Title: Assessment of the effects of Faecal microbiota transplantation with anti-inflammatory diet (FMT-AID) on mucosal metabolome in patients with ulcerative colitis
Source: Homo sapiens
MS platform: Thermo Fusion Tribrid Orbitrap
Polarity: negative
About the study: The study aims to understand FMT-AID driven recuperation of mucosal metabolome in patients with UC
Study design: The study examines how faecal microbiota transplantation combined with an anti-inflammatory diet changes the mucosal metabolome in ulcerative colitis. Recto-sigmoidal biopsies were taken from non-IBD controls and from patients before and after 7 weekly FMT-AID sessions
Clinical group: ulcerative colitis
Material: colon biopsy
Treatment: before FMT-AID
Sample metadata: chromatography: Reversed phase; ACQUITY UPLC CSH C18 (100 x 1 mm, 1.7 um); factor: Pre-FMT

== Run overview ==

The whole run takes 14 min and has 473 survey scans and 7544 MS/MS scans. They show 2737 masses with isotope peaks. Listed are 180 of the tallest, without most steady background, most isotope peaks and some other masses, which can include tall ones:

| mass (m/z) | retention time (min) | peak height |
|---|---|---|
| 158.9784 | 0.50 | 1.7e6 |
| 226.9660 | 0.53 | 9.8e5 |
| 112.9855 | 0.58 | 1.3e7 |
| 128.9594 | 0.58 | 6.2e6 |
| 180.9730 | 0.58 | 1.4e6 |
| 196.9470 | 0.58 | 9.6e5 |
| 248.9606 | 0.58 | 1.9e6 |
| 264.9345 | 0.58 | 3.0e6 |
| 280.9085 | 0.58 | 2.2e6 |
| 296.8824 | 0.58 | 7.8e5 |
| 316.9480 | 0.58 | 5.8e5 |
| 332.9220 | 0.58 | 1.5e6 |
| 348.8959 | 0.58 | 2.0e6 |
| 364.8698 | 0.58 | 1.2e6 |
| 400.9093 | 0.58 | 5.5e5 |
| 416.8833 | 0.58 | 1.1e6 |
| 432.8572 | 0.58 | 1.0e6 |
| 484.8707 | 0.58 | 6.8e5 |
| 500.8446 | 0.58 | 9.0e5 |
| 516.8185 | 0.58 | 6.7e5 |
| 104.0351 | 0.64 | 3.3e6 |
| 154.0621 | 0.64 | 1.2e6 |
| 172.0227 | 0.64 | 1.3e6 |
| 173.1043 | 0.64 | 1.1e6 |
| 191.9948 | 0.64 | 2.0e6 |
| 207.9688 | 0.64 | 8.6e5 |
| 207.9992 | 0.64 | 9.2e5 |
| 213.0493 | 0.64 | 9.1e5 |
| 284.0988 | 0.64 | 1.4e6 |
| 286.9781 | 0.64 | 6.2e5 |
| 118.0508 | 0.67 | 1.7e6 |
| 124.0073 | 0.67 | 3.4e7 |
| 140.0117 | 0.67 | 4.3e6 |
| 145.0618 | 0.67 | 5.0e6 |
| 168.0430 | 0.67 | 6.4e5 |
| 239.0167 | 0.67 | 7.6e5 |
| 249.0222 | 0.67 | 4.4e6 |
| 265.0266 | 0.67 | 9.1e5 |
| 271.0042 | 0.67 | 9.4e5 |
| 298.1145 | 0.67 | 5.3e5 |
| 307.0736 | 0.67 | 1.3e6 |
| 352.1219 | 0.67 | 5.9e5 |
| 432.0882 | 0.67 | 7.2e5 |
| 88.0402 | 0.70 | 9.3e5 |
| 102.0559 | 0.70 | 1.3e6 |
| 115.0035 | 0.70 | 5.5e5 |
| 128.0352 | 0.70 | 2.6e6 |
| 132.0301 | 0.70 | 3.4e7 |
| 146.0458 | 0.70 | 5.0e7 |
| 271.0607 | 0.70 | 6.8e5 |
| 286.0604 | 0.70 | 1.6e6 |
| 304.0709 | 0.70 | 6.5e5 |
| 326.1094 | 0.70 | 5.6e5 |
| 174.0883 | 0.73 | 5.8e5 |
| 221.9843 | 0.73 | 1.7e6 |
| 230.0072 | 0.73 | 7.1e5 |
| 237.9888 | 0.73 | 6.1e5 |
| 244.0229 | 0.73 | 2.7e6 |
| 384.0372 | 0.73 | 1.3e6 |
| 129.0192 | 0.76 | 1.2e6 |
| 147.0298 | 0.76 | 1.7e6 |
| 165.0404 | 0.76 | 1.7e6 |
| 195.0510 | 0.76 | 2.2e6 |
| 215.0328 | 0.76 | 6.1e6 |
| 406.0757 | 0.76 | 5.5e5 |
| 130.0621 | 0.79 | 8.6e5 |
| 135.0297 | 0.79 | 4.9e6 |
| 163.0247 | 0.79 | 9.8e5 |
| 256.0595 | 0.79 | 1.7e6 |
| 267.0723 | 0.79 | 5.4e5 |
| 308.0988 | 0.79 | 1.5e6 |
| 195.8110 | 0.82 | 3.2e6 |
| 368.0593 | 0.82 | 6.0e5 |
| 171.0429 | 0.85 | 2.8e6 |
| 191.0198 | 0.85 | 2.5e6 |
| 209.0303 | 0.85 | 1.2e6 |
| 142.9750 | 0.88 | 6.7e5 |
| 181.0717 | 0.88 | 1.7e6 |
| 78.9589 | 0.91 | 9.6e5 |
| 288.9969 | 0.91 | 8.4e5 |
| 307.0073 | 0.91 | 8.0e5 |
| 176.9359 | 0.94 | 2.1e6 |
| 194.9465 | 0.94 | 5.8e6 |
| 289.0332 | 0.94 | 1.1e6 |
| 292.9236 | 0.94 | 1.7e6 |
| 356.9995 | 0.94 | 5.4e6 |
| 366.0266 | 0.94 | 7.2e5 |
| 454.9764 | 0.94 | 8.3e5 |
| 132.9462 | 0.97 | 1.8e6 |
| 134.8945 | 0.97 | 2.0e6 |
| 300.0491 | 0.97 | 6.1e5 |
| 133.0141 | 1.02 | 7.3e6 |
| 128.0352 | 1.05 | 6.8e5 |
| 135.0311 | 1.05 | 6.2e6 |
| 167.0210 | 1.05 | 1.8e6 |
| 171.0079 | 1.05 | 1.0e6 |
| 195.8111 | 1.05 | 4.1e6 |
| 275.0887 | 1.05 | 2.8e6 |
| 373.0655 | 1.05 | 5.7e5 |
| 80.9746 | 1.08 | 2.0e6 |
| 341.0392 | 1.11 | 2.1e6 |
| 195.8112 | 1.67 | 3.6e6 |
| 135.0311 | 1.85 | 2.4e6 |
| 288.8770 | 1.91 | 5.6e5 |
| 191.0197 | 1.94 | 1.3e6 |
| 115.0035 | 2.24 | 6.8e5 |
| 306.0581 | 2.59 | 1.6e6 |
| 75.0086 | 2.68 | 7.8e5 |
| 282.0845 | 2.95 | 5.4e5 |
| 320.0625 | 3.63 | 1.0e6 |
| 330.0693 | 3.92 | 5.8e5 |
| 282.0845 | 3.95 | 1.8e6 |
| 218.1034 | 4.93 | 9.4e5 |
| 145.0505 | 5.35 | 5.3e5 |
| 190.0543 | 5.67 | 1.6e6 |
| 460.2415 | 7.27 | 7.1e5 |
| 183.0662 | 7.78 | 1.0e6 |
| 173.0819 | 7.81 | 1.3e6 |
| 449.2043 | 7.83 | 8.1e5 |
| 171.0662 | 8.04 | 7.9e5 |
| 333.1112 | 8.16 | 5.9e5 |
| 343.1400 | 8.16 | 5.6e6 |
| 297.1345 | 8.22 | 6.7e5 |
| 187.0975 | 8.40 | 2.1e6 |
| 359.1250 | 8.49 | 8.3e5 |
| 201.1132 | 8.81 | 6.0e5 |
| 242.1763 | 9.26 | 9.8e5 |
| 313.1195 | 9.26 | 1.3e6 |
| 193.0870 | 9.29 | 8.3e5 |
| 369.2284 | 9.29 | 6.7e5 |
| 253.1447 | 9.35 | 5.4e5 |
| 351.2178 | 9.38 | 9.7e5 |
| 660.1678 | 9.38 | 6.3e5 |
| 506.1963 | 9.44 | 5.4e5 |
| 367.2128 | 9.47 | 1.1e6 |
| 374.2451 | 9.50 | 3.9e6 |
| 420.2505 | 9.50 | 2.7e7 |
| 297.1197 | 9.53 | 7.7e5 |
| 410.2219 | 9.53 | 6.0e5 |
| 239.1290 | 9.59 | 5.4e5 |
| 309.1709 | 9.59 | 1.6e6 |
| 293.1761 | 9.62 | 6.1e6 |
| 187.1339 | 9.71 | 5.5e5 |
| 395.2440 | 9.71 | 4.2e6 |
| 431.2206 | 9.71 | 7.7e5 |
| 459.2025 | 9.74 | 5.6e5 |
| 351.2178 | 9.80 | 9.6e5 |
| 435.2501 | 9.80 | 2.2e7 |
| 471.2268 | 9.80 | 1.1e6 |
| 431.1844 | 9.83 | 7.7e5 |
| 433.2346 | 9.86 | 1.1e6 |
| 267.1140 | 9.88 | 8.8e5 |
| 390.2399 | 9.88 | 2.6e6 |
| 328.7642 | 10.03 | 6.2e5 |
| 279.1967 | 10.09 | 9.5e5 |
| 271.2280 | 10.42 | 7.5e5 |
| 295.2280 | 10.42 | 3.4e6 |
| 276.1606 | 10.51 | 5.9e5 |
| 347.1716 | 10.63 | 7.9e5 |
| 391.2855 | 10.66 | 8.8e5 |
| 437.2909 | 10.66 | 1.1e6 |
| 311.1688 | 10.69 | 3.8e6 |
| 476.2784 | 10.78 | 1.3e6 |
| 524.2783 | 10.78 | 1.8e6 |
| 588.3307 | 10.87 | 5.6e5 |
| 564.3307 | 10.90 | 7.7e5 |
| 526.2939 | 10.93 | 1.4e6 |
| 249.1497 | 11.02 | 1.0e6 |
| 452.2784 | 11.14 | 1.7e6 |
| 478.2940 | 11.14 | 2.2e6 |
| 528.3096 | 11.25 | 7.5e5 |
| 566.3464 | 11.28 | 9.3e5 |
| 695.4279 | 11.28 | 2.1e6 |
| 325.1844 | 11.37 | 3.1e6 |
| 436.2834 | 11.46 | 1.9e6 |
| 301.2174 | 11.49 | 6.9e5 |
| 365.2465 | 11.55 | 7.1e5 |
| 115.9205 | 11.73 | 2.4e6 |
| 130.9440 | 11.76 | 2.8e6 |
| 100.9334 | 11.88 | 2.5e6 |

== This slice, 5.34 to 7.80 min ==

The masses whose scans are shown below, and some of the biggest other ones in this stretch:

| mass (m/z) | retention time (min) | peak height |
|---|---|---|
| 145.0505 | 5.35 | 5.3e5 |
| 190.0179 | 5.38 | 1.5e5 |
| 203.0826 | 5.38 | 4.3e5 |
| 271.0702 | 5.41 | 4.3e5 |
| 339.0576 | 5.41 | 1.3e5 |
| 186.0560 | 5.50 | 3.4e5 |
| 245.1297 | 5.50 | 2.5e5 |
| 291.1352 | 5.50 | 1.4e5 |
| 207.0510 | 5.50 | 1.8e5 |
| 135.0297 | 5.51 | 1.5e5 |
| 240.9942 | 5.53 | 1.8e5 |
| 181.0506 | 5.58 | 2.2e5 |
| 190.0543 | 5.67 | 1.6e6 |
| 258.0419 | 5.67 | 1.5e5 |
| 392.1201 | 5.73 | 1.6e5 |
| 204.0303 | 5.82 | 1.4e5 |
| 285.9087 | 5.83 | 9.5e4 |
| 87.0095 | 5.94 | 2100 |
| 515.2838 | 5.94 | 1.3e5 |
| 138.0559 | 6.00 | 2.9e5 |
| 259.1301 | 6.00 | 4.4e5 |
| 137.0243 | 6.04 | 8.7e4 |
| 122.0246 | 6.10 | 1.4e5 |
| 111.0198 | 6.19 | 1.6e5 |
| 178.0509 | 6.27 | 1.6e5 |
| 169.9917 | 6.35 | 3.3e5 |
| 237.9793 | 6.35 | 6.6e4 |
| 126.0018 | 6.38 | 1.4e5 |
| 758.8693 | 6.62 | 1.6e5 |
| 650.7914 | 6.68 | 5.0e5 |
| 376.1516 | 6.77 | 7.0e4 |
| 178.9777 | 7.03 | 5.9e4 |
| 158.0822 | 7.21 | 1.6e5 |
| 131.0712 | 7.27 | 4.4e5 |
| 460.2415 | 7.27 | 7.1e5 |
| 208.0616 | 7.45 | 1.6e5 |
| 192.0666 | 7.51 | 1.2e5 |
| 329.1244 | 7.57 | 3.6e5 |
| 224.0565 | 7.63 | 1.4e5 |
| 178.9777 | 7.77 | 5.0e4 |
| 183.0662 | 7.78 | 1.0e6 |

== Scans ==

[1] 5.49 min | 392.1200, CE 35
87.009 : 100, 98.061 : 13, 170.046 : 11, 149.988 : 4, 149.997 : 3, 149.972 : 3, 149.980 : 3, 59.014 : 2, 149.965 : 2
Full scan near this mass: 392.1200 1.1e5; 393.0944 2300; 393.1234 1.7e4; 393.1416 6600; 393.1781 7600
Likely formula C15H23NO11 ([M-H]-, ion C15H22NO11-). Likely class: Organooxygen compounds.
Peak assignments: 87.009 C3H3O3-; 98.061 C5H8NO-; 170.046 C7H8NO4-
Structure candidates for C15H23NO11 [M-H]-, most likely first: CC(=O)NC1C(O)CC(O)(C(=O)O)OC1C(O)C(COC(C)=O)OC(C)=O 18%; CC(=O)NC1C(O)CC(O)(C(=O)O)OC1C(OC(C)=O)C(O)COC(C)=O 12%; CC(=O)NC(C(O)CC(=O)C(=O)O)C(O)C(OC(C)=O)C(O)COC(C)=O 3%; other 67%

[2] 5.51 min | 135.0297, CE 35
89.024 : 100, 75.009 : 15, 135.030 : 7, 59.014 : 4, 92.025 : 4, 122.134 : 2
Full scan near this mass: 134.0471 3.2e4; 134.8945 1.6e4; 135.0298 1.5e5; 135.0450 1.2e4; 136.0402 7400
Composition C4H7O5-; not identified further.
Peak assignments: 59.014 C2H3O2- (C2H4O3 lost); 75.009 C2H3O3- (C2H4O2 lost); 89.024 C3H5O3- (CH2O2 lost); 135.030 C4H7O5- (precursor)

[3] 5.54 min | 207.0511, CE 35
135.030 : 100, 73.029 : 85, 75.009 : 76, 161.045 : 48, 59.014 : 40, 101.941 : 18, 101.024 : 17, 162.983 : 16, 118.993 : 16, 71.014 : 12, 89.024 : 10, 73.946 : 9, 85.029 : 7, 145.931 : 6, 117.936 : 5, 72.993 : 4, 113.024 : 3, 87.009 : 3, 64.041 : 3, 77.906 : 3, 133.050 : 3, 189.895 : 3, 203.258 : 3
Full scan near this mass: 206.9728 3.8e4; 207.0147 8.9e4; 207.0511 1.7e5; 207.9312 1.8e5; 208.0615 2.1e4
Composition C7H11O7-; not identified further.
Peak assignments: 59.014 C2H3O2-; 71.014 C3H3O2-; 72.993 C2HO3-; 73.029 C3H5O2-; 75.009 C2H3O3-; 85.029 C4H5O2-; 89.024 C3H5O3-; 101.024 C4H5O3-; 135.030 C4H7O5- (C3H4O2 lost); 161.045 C6H9O5- (CH2O2 lost)

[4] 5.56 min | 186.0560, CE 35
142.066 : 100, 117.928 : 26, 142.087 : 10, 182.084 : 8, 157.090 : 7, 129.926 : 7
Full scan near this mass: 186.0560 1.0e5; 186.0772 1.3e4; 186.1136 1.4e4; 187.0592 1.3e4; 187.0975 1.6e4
Likely formula C11H9NO2 ([M-H]-, ion C11H8NO2-).
Peak assignments: 142.066 C10H8N- (CO2 lost)
Structure candidates for C11H9NO2 [M-H]-, most likely first: Indoleacrylic acid, O=C(O)C=Cc1c[nH]c2ccccc12 8%; 3-amino-2-naphthoic acid, Nc1cc2ccccc2cc1C(=O)O 4%; other 88%

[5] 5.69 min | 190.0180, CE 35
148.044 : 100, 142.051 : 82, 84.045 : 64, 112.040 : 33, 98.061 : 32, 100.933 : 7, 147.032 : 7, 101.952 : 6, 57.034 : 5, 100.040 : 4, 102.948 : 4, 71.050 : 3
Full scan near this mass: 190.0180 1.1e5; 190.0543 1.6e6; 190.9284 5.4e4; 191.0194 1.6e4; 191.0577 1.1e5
Ion formula probably C6H8NO4S-. The spectrum may be mixed.
Peak assignments: 57.034 C3H5O-; 84.045 C4H6NO-; 98.061 C5H8NO- (CO3S lost); 100.040 C4H6NO2- (C2H2O2S lost); 112.040 C5H6NO2- (CH2O2S lost); 142.051 C6H8NO3- (OS lost)

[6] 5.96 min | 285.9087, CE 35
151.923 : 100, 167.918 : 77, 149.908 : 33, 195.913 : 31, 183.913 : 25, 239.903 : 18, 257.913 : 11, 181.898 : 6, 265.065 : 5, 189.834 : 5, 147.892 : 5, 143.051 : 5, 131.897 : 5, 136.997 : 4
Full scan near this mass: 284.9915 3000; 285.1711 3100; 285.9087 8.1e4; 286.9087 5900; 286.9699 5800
Likely inorganic or metal-containing ion.

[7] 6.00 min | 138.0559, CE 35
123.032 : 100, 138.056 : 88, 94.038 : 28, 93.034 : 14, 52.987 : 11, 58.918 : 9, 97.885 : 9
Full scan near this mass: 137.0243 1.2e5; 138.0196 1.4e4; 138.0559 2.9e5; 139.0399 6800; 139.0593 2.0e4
Ion formula probably C7H8NO2-.
Peak assignments: 93.034 C6H5O- (CH3NO lost); 123.032 C6H5NO2-•; 138.056 C7H8NO2- (precursor)

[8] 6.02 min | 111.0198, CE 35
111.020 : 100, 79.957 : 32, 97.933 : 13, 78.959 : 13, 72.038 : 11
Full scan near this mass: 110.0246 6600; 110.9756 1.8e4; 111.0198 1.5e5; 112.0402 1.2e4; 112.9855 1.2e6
Likely inorganic or metal-containing ion.

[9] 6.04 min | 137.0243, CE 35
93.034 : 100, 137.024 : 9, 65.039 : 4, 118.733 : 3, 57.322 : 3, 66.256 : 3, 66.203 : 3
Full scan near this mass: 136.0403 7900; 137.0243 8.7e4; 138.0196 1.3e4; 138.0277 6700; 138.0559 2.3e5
Likely formula C7H6O3 ([M-H]-, ion C7H5O3-).
Peak assignments: 93.034 C6H5O- (CO2 lost); 137.024 C7H5O3- (precursor)
Structure candidates for C7H6O3 [M-H]-, most likely first: Salicylic acid, O=C(O)c1ccccc1O 27%; 4-Hydroxybenzoic acid, O=C(O)c1ccc(O)cc1 13%; 5-oxocyclohexa-1,3-diene-1-carboxylic acid, O=C1C=CC=C(C(=O)O)C1 4%; other 56%

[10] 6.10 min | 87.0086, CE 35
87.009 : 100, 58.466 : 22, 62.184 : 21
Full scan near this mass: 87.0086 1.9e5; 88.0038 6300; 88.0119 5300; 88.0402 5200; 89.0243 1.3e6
Composition C3H3O3-; not identified further. Possibly formed in the source.

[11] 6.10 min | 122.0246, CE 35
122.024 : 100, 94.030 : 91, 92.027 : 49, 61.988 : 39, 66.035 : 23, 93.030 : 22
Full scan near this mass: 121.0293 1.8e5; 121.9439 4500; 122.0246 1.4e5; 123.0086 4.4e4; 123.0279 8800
Losses from the precursor: CO to 94.030.

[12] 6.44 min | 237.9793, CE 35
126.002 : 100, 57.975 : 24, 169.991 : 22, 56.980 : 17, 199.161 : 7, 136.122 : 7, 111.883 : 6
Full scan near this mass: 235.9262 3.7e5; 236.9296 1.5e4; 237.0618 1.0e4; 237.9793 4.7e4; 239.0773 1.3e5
Likely formula C6H5NO3S ([M-H+HCOONa]-, ion C7H5NNaO5S-). This ion alone may not settle the call.
Peak assignments: 56.980 C2HS-; 57.975 CNS-; 126.002 C5H4NOS-; 169.991 C6H4NO3S- (CHNaO2 lost)

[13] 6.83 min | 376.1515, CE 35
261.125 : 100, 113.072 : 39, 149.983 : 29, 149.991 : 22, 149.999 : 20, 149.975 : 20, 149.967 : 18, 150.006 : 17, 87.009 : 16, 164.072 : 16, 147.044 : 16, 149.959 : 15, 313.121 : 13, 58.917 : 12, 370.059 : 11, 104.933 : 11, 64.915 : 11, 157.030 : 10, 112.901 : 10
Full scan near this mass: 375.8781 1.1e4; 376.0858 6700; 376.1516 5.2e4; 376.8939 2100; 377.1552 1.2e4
Ion formula probably C18H22N3O6-.
Peak assignments: 87.009 C3H3O3-; 113.072 C5H9N2O-; 147.044 C9H7O2-; 164.072 C9H10NO2-; 261.125 C14H17N2O3-
Structure candidates for C18H23N3O6 [M-H]-, most likely first: Asp-Pro-Phe, NC(CC(=O)O)C(=O)N1CCCC1C(=O)NC(Cc1ccccc1)C(=O)O 35%; other 65%

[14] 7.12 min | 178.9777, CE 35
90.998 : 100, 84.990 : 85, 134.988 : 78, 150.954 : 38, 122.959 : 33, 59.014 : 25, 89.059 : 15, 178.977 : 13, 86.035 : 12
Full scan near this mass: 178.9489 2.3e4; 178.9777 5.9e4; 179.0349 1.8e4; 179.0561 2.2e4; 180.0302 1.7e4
Likely inorganic or metal-containing ion. The spectrum may be mixed.

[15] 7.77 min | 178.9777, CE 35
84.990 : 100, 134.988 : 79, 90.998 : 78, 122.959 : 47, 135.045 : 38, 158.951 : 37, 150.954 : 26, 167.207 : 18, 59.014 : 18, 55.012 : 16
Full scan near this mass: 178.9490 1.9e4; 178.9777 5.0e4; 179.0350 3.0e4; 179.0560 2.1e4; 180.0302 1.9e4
Likely inorganic or metal-containing ion. The spectrum may be mixed.

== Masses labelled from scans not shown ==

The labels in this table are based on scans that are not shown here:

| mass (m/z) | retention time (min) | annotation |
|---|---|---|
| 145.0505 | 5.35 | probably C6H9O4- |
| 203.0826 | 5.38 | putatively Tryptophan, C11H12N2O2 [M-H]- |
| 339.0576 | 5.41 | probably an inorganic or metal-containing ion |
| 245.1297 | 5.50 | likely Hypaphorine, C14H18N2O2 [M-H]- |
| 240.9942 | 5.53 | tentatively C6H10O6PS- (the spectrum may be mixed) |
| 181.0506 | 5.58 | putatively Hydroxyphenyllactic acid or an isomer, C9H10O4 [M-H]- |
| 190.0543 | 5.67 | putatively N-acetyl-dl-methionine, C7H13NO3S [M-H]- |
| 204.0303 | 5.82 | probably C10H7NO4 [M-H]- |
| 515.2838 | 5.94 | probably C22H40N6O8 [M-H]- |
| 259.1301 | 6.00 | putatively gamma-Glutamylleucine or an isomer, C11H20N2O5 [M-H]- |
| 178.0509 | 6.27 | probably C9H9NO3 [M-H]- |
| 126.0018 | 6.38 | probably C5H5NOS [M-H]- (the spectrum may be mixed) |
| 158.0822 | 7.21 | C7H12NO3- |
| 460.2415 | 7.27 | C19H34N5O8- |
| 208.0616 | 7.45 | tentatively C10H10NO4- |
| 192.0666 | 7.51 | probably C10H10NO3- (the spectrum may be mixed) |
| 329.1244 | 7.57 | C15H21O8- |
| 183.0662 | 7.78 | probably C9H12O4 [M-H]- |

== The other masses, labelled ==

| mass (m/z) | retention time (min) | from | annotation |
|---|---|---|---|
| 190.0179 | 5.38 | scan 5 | tentatively C6H8NO4S- (the spectrum may be mixed) |
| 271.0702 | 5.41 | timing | probably [M-H+HCOONa]- of the molecule that gives 203.0826 (putatively Tryptophan) |
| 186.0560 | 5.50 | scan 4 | probably C11H9NO2 [M-H]- |
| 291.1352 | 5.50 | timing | probably [M+HCOO]- of the molecule that gives 245.1297 (likely Hypaphorine) |
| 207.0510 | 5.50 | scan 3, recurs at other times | C7H11O7- (perhaps background, or a peak's tail) |
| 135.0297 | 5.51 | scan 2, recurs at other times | C4H7O5- (perhaps background, or a peak's tail) |
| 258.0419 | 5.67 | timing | probably [M-H+HCOONa]- of the molecule that gives 190.0543 (putatively N-acetyl-dl-methionine) |
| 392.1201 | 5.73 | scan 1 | probably C15H23NO11 [M-H]- |
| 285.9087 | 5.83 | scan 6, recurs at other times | probably an inorganic or metal-containing ion (perhaps background, or a peak's tail) |
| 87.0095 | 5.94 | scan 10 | probably C3H3O3- |
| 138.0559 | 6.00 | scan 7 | tentatively C7H8NO2- |
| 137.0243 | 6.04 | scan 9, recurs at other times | probably C7H6O3 [M-H]- (perhaps background, or a peak's tail) |
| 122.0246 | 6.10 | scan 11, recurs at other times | not assigned (perhaps background, or a peak's tail) |
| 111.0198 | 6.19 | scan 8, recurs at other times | probably an inorganic or metal-containing ion (perhaps background, or a peak's tail) |
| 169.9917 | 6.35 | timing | probably [M-H]- of the molecule that gives 237.9793 (C6H5NO3S) |
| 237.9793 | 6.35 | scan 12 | probably C6H5NO3S [M-H+HCOONa]- |
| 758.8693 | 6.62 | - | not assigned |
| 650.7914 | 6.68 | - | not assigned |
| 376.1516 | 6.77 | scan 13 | tentatively C18H22N3O6- |
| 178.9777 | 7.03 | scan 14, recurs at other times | probably an inorganic or metal-containing ion (perhaps background, or a peak's tail) |
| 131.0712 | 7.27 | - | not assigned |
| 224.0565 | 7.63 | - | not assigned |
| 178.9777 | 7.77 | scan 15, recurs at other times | probably an inorganic or metal-containing ion (perhaps background, or a peak's tail) |

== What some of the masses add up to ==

- At 5.38 min, 2 masses probably come from one molecule, putatively Tryptophan (C11H12N2O2): 203.0826 [M-H]- and 271.0702 [M-H+HCOONa]-.
- At 5.50 min, 2 masses probably come from one molecule, likely Hypaphorine (C14H18N2O2): 245.1297 [M-H]- and 291.1352 [M+HCOO]-.
- At 5.67 min, 2 masses probably come from one molecule, putatively N-acetyl-dl-methionine (C7H13NO3S): 190.0543 [M-H]- and 258.0419 [M-H+HCOONa]-.
- At 6.35 min, 2 masses probably come from one molecule, C6H5NO3S: 237.9793 [M-H+HCOONa]- and 169.9917 [M-H]-.